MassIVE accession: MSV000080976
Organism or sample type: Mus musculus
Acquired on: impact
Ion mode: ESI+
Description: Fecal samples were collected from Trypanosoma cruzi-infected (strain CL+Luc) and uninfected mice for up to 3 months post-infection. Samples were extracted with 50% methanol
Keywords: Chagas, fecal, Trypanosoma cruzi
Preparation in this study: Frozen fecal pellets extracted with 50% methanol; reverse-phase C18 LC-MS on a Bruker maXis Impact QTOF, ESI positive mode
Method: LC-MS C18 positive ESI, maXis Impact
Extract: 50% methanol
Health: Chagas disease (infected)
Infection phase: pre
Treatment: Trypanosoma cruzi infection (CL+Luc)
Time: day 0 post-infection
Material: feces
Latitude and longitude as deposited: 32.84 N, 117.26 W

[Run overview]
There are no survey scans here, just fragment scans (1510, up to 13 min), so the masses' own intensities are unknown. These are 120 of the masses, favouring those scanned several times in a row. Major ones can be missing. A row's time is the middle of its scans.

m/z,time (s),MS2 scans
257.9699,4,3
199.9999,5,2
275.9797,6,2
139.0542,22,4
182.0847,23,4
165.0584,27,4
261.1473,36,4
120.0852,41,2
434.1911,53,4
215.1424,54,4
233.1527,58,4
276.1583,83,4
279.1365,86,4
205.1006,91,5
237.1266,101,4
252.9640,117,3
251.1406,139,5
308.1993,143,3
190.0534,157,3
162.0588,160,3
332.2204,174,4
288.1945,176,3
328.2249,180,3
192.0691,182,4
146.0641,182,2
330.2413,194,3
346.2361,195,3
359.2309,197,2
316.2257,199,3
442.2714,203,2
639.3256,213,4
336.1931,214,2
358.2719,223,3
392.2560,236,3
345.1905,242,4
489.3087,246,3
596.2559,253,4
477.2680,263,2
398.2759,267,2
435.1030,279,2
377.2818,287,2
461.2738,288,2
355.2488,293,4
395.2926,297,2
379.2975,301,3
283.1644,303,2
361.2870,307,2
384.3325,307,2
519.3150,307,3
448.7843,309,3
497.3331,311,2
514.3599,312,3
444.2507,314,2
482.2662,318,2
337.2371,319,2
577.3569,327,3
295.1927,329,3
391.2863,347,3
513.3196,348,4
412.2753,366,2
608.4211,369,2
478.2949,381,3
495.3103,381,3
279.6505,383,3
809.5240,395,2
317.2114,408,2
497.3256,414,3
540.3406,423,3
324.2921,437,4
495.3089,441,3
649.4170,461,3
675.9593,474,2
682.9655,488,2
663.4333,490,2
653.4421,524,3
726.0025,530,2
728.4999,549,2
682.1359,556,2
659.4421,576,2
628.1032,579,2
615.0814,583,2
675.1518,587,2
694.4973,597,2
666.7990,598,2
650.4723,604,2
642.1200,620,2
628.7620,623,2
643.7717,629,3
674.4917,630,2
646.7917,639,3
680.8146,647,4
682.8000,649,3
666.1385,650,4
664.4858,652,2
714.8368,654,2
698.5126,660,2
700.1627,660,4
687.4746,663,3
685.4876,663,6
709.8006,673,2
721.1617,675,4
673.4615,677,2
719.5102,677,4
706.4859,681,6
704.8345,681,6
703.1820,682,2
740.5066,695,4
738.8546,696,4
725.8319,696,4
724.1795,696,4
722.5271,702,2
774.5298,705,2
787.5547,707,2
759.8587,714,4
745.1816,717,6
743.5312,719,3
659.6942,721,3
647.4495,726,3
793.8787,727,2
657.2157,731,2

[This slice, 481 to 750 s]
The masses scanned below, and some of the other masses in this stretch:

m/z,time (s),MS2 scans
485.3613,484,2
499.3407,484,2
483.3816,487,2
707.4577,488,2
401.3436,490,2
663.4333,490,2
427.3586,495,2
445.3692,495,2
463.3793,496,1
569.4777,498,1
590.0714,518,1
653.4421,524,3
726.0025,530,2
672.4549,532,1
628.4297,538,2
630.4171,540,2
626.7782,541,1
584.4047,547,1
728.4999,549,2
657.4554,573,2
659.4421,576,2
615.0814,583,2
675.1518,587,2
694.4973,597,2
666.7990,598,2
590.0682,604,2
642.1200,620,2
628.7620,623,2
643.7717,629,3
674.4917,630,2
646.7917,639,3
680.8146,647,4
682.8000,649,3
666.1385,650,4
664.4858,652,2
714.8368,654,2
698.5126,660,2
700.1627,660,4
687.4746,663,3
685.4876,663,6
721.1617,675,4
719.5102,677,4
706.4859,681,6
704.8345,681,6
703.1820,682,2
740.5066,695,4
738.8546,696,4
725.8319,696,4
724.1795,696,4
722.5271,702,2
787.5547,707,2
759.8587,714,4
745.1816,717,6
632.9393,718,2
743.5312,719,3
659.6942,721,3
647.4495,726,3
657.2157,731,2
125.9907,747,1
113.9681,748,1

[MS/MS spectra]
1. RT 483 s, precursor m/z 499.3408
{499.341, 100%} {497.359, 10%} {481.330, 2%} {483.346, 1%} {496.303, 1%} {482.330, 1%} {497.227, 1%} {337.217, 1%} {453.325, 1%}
Tentative composition C29H48NaO5+. This scan alone may not settle the call.

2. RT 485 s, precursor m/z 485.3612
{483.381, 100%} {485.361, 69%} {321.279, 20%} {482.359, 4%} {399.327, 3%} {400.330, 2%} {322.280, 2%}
Tentative composition C29H50NaO4+. This ion alone may not settle the call.

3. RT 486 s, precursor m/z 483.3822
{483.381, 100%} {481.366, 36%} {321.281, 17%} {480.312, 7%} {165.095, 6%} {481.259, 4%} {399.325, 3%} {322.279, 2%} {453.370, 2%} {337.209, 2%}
Tentative composition C30H52NaO3+. This scan alone may not settle the call.

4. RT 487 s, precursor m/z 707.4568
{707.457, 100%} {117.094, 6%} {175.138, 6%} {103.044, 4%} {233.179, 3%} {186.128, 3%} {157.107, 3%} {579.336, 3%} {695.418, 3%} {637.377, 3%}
Tentative composition C34H68NaO13+. This scan alone may not settle the call.

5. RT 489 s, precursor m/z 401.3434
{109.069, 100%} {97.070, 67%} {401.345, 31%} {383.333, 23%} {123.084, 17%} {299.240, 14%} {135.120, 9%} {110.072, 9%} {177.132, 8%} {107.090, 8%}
C27H45O2+; most likely C27H44O2 as [M+H]+. No structure assigned. Much of the strong signal is not assigned to this ion.

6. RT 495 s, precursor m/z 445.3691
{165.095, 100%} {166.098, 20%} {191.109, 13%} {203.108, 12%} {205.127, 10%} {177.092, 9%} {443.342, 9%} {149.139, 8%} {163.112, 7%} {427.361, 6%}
The ion is C29H49O3+. This scan alone may not settle the call. Much of the strong signal is not assigned to this ion.

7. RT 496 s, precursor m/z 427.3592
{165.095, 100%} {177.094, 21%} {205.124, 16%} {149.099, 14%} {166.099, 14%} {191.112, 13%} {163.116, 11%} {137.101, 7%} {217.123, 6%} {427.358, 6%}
Tentative composition C29H47O2+. This scan alone may not settle the call. Much of the strong signal is not assigned to this ion.

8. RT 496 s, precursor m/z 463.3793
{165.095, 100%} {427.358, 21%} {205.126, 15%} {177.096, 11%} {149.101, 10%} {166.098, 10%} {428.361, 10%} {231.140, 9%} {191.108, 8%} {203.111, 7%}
Tentative composition C29H51O4+. This ion alone may not settle the call. Much of the strong signal is not assigned to this ion.

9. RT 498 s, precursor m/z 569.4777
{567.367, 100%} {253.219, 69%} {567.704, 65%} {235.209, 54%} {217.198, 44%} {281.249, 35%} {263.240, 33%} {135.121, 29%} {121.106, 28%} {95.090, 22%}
Formula: undetermined. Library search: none.

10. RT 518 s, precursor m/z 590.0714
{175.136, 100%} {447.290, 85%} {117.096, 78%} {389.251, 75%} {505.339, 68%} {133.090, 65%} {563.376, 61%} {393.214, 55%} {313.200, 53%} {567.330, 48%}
Formula: undetermined. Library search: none.

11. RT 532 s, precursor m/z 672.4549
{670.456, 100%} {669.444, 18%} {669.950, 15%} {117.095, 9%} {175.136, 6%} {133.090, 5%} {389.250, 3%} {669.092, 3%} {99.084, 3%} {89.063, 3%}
Tentative composition C32H66NO13+. The call may need more than this one scan. Much of the strong signal is not assigned to this ion.

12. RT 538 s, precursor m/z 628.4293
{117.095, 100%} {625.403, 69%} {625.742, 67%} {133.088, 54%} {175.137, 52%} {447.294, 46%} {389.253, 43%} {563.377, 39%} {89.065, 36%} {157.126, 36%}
Likely siloxane background ion. This scan alone may not settle the call. Estimated probability 0.93.

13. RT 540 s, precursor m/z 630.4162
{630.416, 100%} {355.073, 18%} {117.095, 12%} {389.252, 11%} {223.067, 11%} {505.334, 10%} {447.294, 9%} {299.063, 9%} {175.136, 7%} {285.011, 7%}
Likely siloxane background ion. This scan alone may not settle the call. Estimated probability 0.93.

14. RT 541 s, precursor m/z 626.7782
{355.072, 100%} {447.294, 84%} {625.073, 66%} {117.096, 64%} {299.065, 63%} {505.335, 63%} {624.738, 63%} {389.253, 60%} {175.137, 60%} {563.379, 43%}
Likely siloxane background ion. Estimated probability 0.95.

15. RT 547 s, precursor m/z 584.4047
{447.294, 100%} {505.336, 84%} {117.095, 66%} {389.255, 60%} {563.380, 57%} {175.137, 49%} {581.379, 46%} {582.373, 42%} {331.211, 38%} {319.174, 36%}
Tentative composition C28H58NO11+. The call may need more than this one scan. Much of the strong signal is not assigned to this ion.

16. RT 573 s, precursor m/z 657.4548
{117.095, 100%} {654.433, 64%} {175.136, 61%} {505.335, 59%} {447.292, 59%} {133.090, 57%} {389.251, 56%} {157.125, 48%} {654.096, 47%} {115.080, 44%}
Tentative composition C34H66NaO10+. The call may need more than this one scan. Much of the strong signal is not assigned to this ion.

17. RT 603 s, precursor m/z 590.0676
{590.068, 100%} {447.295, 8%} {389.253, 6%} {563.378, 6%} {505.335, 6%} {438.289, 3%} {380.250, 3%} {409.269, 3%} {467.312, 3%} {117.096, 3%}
Likely inorganic or metal-containing ion. This scan alone may not settle the call. Estimated probability 0.78.

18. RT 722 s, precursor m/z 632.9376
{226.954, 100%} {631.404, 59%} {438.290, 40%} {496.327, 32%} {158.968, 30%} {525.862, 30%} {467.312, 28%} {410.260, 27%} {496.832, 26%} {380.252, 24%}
Likely inorganic or metal-containing ion. This scan alone may not settle the call. Estimated probability 0.72.

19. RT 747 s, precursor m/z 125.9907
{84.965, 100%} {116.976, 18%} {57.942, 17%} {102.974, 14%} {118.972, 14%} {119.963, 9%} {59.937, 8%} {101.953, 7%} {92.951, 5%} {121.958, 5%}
Likely inorganic or metal-containing ion. Estimated probability 0.80.

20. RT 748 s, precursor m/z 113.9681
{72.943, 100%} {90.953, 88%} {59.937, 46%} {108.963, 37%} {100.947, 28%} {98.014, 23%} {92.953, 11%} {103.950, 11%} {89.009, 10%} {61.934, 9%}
Likely inorganic or metal-containing ion. Estimated probability 0.80.

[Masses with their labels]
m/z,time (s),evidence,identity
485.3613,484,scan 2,tentatively C29H50NaO4+
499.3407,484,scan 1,tentatively C29H48NaO5+
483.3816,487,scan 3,tentatively C30H52NaO3+
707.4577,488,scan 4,"tentatively C34H68NaO13+, in a PEG-type series, so probably a contaminant"
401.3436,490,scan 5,probably C27H44O2 [M+H]+ (the spectrum may be mixed)
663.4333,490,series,"probably a PEG-type polymer or detergent, in a series 44.026 Da apart in neutral mass"
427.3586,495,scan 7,tentatively C29H47O2+ (the spectrum may be mixed)
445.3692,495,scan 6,probably C29H49O3+ (the spectrum may be mixed)
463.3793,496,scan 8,tentatively C29H51O4+ (the spectrum may be mixed)
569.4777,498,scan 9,not assigned
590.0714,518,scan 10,not assigned
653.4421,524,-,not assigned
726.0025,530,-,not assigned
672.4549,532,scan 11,tentatively C32H66NO13+ (the spectrum may be mixed)
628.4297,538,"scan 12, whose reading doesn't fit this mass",not assigned
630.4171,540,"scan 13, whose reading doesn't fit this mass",not assigned
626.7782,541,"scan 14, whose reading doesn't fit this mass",not assigned
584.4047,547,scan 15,tentatively C28H58NO11+ (the spectrum may be mixed)
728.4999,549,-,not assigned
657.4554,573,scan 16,"tentatively C34H66NaO10+ (the spectrum may be mixed), in a PEG-type series, so probably a contaminant"
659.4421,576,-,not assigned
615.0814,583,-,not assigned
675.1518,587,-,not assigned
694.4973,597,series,"probably a PEG-type polymer or detergent, in a series 44.026 Da apart in neutral mass"
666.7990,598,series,"probably a PEG-type polymer or detergent, in a series 44.026 Da apart in neutral mass"
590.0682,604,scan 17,probably an inorganic or metal-containing ion
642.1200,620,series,"probably a PEG-type polymer or detergent, in a series 44.026 Da apart in neutral mass"
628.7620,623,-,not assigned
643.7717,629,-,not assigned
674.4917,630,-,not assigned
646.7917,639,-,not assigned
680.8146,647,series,"probably a PEG-type polymer or detergent, in a series 44.026 Da apart in neutral mass"
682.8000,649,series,"probably a PEG-type polymer or detergent, in a series 44.026 Da apart in neutral mass"
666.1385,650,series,"probably a PEG-type polymer or detergent, in a series 44.026 Da apart in neutral mass"
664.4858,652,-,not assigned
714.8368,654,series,"probably a PEG-type polymer or detergent, in a series 44.026 Da apart in neutral mass"
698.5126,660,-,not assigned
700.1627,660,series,"probably a PEG-type polymer or detergent, in a series 44.026 Da apart in neutral mass"
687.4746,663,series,"probably a PEG-type polymer or detergent, in a series 44.026 Da apart in neutral mass"
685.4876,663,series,"probably a PEG-type polymer or detergent, in a series 44.026 Da apart in neutral mass"
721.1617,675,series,"probably a PEG-type polymer or detergent, in a series 44.026 Da apart in neutral mass"
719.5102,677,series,"probably a PEG-type polymer or detergent, in a series 44.026 Da apart in neutral mass"
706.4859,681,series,"probably a PEG-type polymer or detergent, in a series 44.026 Da apart in neutral mass"
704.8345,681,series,"probably a PEG-type polymer or detergent, in a series 44.026 Da apart in neutral mass"
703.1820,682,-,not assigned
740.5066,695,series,"probably a PEG-type polymer or detergent, in a series 44.026 Da apart in neutral mass"
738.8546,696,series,"probably a PEG-type polymer or detergent, in a series 44.026 Da apart in neutral mass"
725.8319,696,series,"probably a PEG-type polymer or detergent, in a series 44.026 Da apart in neutral mass"
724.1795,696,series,"probably a PEG-type polymer or detergent, in a series 44.026 Da apart in neutral mass"
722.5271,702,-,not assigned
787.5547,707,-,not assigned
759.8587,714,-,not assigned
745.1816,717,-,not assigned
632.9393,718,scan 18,probably an inorganic or metal-containing ion
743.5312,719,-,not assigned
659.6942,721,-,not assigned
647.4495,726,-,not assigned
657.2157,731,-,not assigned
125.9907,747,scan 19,probably an inorganic or metal-containing ion
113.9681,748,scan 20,probably an inorganic or metal-containing ion